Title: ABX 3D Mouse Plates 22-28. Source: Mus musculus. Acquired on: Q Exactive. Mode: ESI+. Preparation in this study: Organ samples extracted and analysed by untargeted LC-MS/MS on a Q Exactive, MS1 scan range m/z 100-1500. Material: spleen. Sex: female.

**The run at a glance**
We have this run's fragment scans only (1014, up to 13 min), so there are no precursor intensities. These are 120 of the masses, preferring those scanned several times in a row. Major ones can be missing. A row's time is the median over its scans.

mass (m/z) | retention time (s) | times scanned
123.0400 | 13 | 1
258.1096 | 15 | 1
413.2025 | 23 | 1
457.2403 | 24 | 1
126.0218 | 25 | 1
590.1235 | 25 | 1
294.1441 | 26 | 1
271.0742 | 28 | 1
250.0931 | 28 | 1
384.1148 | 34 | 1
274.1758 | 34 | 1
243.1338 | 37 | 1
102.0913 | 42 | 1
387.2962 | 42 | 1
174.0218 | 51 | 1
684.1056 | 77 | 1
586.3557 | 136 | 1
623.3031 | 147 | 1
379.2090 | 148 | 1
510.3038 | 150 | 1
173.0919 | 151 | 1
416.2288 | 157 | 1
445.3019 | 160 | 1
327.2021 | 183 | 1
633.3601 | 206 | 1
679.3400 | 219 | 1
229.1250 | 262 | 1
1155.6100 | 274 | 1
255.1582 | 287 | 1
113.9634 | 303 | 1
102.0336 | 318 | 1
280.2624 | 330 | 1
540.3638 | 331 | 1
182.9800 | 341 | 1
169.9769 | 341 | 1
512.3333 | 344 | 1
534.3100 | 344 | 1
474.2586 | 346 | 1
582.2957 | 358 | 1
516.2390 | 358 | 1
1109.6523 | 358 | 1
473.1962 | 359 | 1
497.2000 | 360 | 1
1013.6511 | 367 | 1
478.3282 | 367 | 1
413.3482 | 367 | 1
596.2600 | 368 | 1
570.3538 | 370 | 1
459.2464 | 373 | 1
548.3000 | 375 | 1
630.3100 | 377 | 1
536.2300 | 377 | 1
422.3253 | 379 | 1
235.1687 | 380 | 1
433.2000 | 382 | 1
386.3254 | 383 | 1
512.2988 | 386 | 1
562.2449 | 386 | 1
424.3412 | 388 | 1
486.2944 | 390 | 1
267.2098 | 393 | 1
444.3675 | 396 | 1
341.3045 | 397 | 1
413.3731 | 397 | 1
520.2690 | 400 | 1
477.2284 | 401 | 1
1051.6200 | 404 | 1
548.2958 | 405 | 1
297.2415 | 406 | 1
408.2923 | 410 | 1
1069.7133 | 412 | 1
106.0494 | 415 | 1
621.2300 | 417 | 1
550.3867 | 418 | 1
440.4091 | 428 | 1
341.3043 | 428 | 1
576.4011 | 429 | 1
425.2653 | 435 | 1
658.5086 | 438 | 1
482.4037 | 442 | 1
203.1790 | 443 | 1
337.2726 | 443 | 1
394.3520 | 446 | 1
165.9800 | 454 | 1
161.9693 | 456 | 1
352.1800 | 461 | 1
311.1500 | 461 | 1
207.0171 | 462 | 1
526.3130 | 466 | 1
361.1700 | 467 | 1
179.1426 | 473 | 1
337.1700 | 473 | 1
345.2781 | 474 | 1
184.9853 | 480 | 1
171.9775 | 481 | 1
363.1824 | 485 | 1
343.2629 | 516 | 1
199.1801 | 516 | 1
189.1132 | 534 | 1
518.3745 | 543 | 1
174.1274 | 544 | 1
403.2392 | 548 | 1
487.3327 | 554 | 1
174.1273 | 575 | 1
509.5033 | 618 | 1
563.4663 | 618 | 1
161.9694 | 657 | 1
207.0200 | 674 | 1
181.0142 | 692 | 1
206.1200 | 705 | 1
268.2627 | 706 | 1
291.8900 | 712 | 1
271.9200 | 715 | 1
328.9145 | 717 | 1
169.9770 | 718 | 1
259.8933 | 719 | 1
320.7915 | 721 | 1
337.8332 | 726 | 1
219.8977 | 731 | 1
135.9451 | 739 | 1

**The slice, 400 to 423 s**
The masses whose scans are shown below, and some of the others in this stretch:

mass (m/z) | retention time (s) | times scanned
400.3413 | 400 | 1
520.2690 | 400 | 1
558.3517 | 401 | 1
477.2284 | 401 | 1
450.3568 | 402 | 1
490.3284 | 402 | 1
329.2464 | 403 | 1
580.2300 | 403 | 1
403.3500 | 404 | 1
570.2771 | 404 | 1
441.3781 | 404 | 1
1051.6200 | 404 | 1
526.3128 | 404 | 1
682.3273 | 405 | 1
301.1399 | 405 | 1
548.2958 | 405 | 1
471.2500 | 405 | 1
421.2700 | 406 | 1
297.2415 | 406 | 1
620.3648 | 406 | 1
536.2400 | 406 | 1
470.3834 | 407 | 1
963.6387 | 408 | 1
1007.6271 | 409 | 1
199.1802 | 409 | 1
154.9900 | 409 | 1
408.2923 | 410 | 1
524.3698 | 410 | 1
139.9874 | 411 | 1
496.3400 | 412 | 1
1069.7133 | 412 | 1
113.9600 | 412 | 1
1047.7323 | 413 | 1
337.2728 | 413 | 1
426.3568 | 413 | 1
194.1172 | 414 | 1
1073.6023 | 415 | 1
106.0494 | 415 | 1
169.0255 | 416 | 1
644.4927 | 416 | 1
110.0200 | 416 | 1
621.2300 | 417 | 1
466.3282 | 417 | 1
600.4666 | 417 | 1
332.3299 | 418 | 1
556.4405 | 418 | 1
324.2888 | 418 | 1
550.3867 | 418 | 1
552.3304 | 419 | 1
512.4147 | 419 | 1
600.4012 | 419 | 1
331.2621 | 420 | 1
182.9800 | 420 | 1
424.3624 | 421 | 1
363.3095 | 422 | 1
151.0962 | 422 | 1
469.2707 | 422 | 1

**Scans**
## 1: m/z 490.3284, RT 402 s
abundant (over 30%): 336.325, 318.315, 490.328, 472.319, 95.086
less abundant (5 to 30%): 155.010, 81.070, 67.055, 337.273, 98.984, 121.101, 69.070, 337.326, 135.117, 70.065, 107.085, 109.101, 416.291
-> Likely the lipid LPE O-20:3 (C25H48NO6P, [M+H]+).
Peak assignments:
  67.055 = C5H7+
  69.070 = C5H9+
  70.065 = C4H8N+
  81.070 = C6H9+
  95.086 = C7H11+
  98.984 = H4O4P+
  107.085 = C8H11+
  109.101 = C8H13+
  121.101 = C9H13+
  135.117 = C10H15+
  155.010 = C3H8O5P+
  318.315 = C22H40N+
  336.325 = C22H42NO+
  337.273 = C21H37O3+
  416.291 = C22H43NO4P+ loss of C3H6O2
  472.319 = C25H47NO5P+ loss of H2O
  490.328 = C25H49NO6P+ precursor

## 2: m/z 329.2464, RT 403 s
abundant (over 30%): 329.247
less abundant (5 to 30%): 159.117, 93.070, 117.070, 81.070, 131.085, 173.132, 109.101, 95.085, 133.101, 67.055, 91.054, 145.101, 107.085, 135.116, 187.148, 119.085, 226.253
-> Likely the lipid FA 22:5;O (C22H34O3, [M+H-H2O]+).
Peak assignments:
  67.055 = C5H7+
  81.070 = C6H9+
  91.054 = C7H7+
  93.070 = C7H9+
  95.085 = C7H11+
  107.085 = C8H11+
  109.101 = C8H13+
  117.070 = C9H9+
  119.085 = C9H11+
  131.085 = C10H11+
  133.101 = C10H13+
  135.116 = C10H15+
  145.101 = C11H13+
  159.117 = C12H15+
  173.132 = C13H17+
  187.148 = C14H19+
  329.247 = C22H33O2+ precursor

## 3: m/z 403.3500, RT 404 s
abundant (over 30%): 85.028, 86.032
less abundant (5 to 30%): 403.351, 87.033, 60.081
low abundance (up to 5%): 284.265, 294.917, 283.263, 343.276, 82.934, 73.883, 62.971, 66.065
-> Fragments with one fitting formula: 85.028 C4H5O2+, 60.081 C3H10N+. Possible markers: 85.028 (the acylcarnitine marker). No formula scored well. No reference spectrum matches.

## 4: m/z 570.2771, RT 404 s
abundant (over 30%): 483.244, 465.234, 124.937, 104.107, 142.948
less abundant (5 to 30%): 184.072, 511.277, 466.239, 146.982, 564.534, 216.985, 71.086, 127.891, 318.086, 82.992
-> Fragments with one fitting formula: 104.107 C5H14NO+, 71.086 C5H11+. Possible markers: 104.107 (choline). No formula scored well. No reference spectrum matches.

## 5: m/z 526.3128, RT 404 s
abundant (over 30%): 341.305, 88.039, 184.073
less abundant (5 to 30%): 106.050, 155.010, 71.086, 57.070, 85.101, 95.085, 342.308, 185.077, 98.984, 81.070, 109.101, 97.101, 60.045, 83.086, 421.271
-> A weak lead: LPS 18:0, C24H48NO9P, [M+H]+.
Peak assignments:
  57.070 = C4H9+
  60.045 = C2H6NO+
  71.086 = C5H11+
  81.070 = C6H9+
  83.086 = C6H11+
  85.101 = C6H13+
  88.039 = C3H6NO2+
  95.085 = C7H11+
  97.101 = C7H13+
  98.984 = H4O4P+
  106.050 = C3H8NO3+
  109.101 = C8H13+
  155.010 = C3H8O5P+
  184.073 = C5H15NO4P+
  341.305 = C21H41O3+
  421.271 = C21H42O6P+

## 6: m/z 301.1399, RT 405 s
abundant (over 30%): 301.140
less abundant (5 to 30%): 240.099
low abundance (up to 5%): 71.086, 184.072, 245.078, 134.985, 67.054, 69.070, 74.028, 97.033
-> Best ion formula, uncertain: C16H22NaO4+. This scan alone may not settle the call.

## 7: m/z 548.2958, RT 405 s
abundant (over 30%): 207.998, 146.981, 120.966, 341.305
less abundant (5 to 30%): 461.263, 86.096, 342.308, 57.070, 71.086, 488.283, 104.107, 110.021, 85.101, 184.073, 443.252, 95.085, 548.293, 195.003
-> Appears at about the same time as scan 5, and the two masses fit one molecule, C24H48NO9P, as [M+H]+ there and [M+Na]+ here. A weak lead: LPS 18:0, C24H48NO9P, [M+Na]+.
Peak assignments:
  57.070 = C4H9+
  71.086 = C5H11+
  85.101 = C6H13+
  86.096 = C5H12N+
  95.085 = C7H11+
  104.107 = C5H14NO+
  110.021 = C3H5NNaO2+
  146.981 = C2H5NaO4P+
  195.003 = C3H9NaO6P+
  207.998 = C3H8NNaO6P+
  341.305 = C21H41O3+
  443.252 = C21H41NaO6P+
  461.263 = C21H43NaO7P+ loss of C3H5NO2
  548.293 = C24H48NNaO9P+ precursor

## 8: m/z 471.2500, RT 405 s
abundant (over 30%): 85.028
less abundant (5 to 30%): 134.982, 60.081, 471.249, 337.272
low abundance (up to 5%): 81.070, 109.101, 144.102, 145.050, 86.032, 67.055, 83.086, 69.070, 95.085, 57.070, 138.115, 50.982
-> Fragments with one fitting formula: 85.028 C4H5O2+, 60.081 C3H10N+. Possible markers: 85.028 (the acylcarnitine marker). No formula scored well. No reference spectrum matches.

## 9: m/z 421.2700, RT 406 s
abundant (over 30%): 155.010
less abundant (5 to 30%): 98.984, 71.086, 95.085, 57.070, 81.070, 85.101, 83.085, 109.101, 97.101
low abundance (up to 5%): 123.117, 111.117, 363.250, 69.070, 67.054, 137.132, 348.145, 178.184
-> Best ion formula, uncertain: C21H42O6P+. Class: Glycerophospholipids.
Candidates for C21H41O6P [M+H]+, with the chance of each:
  CPA(18:0/0:0), CCCCCCCCCCCCCCCCCC(=O)OCC1COP(=O)(O)O1: 41%
  something else: 59%
Peak assignments:
  57.070 = C4H9+
  71.086 = C5H11+
  81.070 = C6H9+
  83.085 = C6H11+
  85.101 = C6H13+
  95.085 = C7H11+
  97.101 = C7H13+
  98.984 = H4O4P+
  109.101 = C8H13+
  155.010 = C3H8O5P+

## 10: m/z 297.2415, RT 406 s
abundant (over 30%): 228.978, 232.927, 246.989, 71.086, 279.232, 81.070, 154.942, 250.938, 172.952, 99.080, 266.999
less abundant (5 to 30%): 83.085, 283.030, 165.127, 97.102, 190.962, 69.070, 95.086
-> Likely formula C18H32O3 ([M+H]+, ion C18H33O3+). Much of the strong signal is not assigned to this ion.

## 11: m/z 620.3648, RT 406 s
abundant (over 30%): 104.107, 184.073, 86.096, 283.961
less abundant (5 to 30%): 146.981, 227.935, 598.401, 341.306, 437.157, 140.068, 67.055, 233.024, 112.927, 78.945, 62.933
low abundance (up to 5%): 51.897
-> Fragments with one fitting formula: 104.107 C5H14NO+, 86.096 C5H12N+, 67.055 C5H7+. Possible markers: 104.107 (choline). No formula scored well. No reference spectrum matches.

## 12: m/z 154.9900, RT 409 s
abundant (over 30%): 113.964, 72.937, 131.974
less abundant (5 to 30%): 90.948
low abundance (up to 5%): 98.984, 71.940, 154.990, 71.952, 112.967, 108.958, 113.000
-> Likely inorganic or metal-containing ion.

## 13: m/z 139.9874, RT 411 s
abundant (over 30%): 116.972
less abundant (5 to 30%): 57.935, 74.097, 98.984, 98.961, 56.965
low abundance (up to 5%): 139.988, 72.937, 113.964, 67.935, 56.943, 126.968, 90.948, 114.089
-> Likely inorganic or metal-containing ion.

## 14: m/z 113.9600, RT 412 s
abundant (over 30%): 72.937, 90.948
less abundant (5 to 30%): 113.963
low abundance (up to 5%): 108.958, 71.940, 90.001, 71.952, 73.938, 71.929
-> Likely inorganic or metal-containing ion.

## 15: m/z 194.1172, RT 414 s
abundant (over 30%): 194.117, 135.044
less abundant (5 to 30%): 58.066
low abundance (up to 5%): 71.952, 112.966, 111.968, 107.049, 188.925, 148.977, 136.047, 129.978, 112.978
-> [M]+ of C11H16NO2; best candidate, uncertain: (4-carboxyphenyl)methyl-trimethylazanium, C[N+](C)(C)Cc1ccc(C(=O)O)cc1.
Candidates for C11H16NO2 [M]+, with the chance of each:
  (4-carboxyphenyl)methyl-trimethylazanium, C[N+](C)(C)Cc1ccc(C(=O)O)cc1: 58%
  (3-carboxyphenyl)methyl-trimethylazanium, C[N+](C)(C)Cc1cccc(C(=O)O)c1: 6%
  something else: 36%
Peak assignments:
  58.066 = C3H8N+
  135.044 = C8H7O2+ loss of C3H9N
  194.117 = C11H16NO2+ precursor

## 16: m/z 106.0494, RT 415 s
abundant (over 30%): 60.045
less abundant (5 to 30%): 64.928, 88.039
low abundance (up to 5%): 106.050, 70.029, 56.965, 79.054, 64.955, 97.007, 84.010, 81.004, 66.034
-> Likely SERINE, NC(CO)C(=O)O (C3H7NO3, [M+H]+). Class: Carboxylic acids and derivatives.
Candidates for C3H7NO3 [M+H]+, with the chance of each:
  SERINE, NC(CO)C(=O)O: 82%
  something else: 18%
Peak assignments:
  60.045 = C2H6NO+ loss of CH2O2
  88.039 = C3H6NO2+ loss of H2O
  106.050 = C3H8NO3+ precursor

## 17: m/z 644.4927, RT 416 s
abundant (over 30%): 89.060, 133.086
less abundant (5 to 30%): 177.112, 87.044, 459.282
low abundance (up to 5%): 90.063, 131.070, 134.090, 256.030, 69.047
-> Likely formula C32H66O11 ([M+NH4]+, ion C32H70NO11+). Class: Organooxygen compounds.
Candidates for C32H66O11 [M+NH4]+, with the chance of each:
  CCCCCCCCCCCCOCCOCCOCCOCCOCCOCCOCCOCCOCCOCCO: 37%
  CC(C)CC(C)CC(CC(C)C)OCCOCCOCCOCCOCCOCCOCCOCCOCCOCCO: 6%
  CCCCCCCCCCC(C)OCCOCCOCCOCCOCCOCCOCCOCCOCCOCCO (in silico): 4%
  something else: 53%
Peak assignments:
  87.044 = C4H7O2+
  89.060 = C4H9O2+
  133.086 = C6H13O3+
  177.112 = C8H17O4+

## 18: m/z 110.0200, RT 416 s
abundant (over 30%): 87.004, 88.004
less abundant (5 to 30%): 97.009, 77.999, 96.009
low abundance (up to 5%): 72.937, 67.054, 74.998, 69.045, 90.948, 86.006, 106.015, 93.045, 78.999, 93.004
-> Likely inorganic or metal-containing ion. This scan alone may not settle the call.

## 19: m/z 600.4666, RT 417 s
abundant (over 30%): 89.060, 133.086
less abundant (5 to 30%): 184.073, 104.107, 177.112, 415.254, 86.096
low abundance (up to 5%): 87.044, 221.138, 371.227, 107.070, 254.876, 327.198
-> [M+NH4]+ of C30H62O10; probably Polidocanol, CCCCCCCCCCCCOCCOCCOCCOCCOCCOCCOCCOCCOCCO or a near isomer. Class: Organooxygen compounds.
Peak assignments:
  87.044 = C4H7O2+
  89.060 = C4H9O2+
  133.086 = C6H13O3+
  177.112 = C8H17O4+
  415.254 = C18H39O10+

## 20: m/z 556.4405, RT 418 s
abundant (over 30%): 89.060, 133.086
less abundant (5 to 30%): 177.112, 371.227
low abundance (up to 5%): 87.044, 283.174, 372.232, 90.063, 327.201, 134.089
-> [M+NH4]+ of C28H58O9; probably Octaethylene glycol monododecyl ether, CCCCCCCCCCCCOCCOCCOCCOCCOCCOCCOCCOCCO or a near isomer. Class: Organooxygen compounds.
Peak assignments:
  87.044 = C4H7O2+
  89.060 = C4H9O2+
  133.086 = C6H13O3+
  177.112 = C8H17O4+
  371.227 = C16H35O9+

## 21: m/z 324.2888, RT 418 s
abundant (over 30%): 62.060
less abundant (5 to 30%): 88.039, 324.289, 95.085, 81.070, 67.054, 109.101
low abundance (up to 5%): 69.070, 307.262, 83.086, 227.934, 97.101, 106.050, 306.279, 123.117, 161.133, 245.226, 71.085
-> A weak lead: NAE 18:2, C20H37NO2, [M+H]+.
Peak assignments:
  62.060 = C2H8NO+
  67.054 = C5H7+
  69.070 = C5H9+
  81.070 = C6H9+
  83.086 = C6H11+
  88.039 = C3H6NO2+
  95.085 = C7H11+
  97.101 = C7H13+
  109.101 = C8H13+
  307.262 = C20H35O2+ loss of NH3
  324.289 = C20H38NO2+ precursor

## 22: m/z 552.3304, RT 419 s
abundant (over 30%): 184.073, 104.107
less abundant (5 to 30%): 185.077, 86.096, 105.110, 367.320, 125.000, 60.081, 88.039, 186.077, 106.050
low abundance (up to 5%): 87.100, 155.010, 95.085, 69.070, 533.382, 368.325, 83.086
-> A weak lead: LPC 18:2;O2, C26H50NO9P, [M+H]+.
Peak assignments:
  60.081 = C3H10N+
  86.096 = C5H12N+
  88.039 = C3H6NO2+
  104.107 = C5H14NO+
  106.050 = C3H8NO3+
  125.000 = C2H6O4P+
  155.010 = C3H8O5P+
  184.073 = C5H15NO4P+
  367.320 = C23H43O3+

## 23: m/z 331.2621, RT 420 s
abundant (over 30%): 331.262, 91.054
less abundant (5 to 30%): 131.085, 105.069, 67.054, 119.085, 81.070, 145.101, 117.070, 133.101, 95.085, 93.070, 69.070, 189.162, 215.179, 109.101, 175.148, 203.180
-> Likely formula C22H34O2 ([M+H]+, ion C22H35O2+). Class: Fatty Acyls.
Peak assignments:
  67.054 = C5H7+
  69.070 = C5H9+
  81.070 = C6H9+
  91.054 = C7H7+
  93.070 = C7H9+
  95.085 = C7H11+
  105.069 = C8H9+
  109.101 = C8H13+
  117.070 = C9H9+
  119.085 = C9H11+
  131.085 = C10H11+
  133.101 = C10H13+
  145.101 = C11H13+
  175.148 = C13H19+
  203.180 = C15H23+
  215.179 = C16H23+
  331.262 = C22H35O2+ precursor

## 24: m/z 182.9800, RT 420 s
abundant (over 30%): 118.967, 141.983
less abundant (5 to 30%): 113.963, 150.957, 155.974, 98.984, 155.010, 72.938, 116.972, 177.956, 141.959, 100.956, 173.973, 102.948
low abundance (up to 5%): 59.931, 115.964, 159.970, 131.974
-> Likely inorganic or metal-containing ion.

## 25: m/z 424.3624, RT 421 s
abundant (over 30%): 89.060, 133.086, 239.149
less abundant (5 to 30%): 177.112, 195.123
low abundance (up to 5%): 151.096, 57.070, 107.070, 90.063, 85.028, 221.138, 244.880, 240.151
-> [M+NH4]+ of C22H46O6; probably Laureth-5, CCCCCCCCCCCCOCCOCCOCCOCCOCCO or a near isomer. Class: Organooxygen compounds.
Candidates for C22H46O6 [M+NH4]+, with the chance of each:
  Laureth-5, CCCCCCCCCCCCOCCOCCOCCOCCOCCO: 49%
  CCCCCCCCCCC(C)OCCOCCOCCOCCOCCO: 17%
  CCCCCCCCCC(CC)OCCOCCOCCOCCOCCO: 9%
  CCCCCCCC(CCCC)OCCOCCOCCOCCOCCO: 4%
  something else: 21%
Peak assignments:
  151.096 = C6H15O4+
  195.123 = C8H19O5+
  239.149 = C10H23O6+

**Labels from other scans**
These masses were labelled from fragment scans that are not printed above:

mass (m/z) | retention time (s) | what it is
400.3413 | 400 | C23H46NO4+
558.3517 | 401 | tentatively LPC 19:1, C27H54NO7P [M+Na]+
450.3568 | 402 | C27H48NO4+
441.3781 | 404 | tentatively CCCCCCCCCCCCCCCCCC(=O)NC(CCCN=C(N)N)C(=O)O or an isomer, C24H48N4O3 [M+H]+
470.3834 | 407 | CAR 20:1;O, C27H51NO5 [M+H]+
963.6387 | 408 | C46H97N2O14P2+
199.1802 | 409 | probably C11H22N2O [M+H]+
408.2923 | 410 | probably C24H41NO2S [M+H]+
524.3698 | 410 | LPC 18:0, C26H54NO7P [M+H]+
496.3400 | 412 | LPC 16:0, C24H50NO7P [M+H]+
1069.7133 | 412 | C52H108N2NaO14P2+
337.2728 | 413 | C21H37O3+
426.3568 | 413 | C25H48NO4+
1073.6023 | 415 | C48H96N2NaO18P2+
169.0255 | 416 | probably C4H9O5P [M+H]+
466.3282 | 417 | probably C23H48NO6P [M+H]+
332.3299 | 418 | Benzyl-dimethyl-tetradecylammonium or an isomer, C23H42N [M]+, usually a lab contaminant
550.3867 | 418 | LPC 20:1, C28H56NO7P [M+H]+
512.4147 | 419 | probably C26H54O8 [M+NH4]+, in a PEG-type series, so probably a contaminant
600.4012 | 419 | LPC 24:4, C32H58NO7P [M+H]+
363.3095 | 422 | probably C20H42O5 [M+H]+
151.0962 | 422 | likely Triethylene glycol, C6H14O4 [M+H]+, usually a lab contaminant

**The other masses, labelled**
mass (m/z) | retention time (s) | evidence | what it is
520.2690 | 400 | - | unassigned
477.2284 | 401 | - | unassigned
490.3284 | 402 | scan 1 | likely LPE O-20:3, C25H48NO6P [M+H]+
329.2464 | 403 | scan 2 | likely FA 22:5;O, C22H34O3 [M+H-H2O]+
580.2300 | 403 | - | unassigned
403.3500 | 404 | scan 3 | unassigned
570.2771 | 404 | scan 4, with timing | probably [M+2Na-H]+ of the molecule that gives 526.3128 (tentatively LPS 18:0)
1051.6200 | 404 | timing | probably [2M+H]+ of the molecule that gives 526.3128 (tentatively LPS 18:0)
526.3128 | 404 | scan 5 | tentatively LPS 18:0, C24H48NO9P [M+H]+
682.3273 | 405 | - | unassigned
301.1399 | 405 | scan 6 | tentatively C16H22NaO4+
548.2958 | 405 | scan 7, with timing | probably [M+Na]+ of the molecule that gives 526.3128 (tentatively LPS 18:0)
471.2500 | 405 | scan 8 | unassigned
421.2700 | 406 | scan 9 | tentatively C21H42O6P+
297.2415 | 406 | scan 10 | probably C18H32O3 [M+H]+ (the spectrum may be mixed)
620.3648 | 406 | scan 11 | unassigned
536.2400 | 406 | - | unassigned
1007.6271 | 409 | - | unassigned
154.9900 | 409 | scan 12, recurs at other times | probably an inorganic or metal-containing ion (perhaps background, or a peak's tail)
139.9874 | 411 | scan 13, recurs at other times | probably an inorganic or metal-containing ion (perhaps background, or a peak's tail)
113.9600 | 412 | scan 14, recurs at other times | probably an inorganic or metal-containing ion (perhaps background, or a peak's tail)
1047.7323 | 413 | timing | probably [2M+H]+ of the molecule that gives 524.3698 (LPC 18:0)
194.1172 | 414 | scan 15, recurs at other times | tentatively (4-carboxyphenyl)methyl-trimethylazanium, C11H16NO2 [M]+, usually a lab contaminant (perhaps background, or a peak's tail)
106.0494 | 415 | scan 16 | likely SERINE, C3H7NO3 [M+H]+
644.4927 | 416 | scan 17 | probably C32H66O11 [M+NH4]+, in a PEG-type series, so probably a contaminant
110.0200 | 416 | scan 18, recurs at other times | probably an inorganic or metal-containing ion (perhaps background, or a peak's tail)
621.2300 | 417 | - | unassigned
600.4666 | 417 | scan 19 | likely Polidocanol or an isomer, C30H62O10 [M+NH4]+, usually a lab contaminant
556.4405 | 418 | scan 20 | likely Octaethylene glycol monododecyl ether or an isomer, C28H58O9 [M+NH4]+, usually a lab contaminant
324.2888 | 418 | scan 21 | tentatively NAE 18:2, C20H37NO2 [M+H]+
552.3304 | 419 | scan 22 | tentatively LPC 18:2;O2, C26H50NO9P [M+H]+
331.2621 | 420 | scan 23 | probably C22H34O2 [M+H]+
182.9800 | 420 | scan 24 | probably an inorganic or metal-containing ion
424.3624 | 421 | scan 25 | likely Laureth-5 or an isomer, C22H46O6 [M+NH4]+, usually a lab contaminant
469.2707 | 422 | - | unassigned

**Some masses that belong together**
- At 404 s, 4 masses probably come from one molecule, tentatively LPS 18:0 (C24H48NO9P): 526.3128 [M+H]+, 548.2958 [M+Na]+, 570.2771 [M+2Na-H]+ and 1051.6200 [2M+H]+.
- At 410 s, 2 masses probably come from one molecule, LPC 18:0 (C26H54NO7P): 524.3698 [M+H]+ and 1047.7323 [2M+H]+.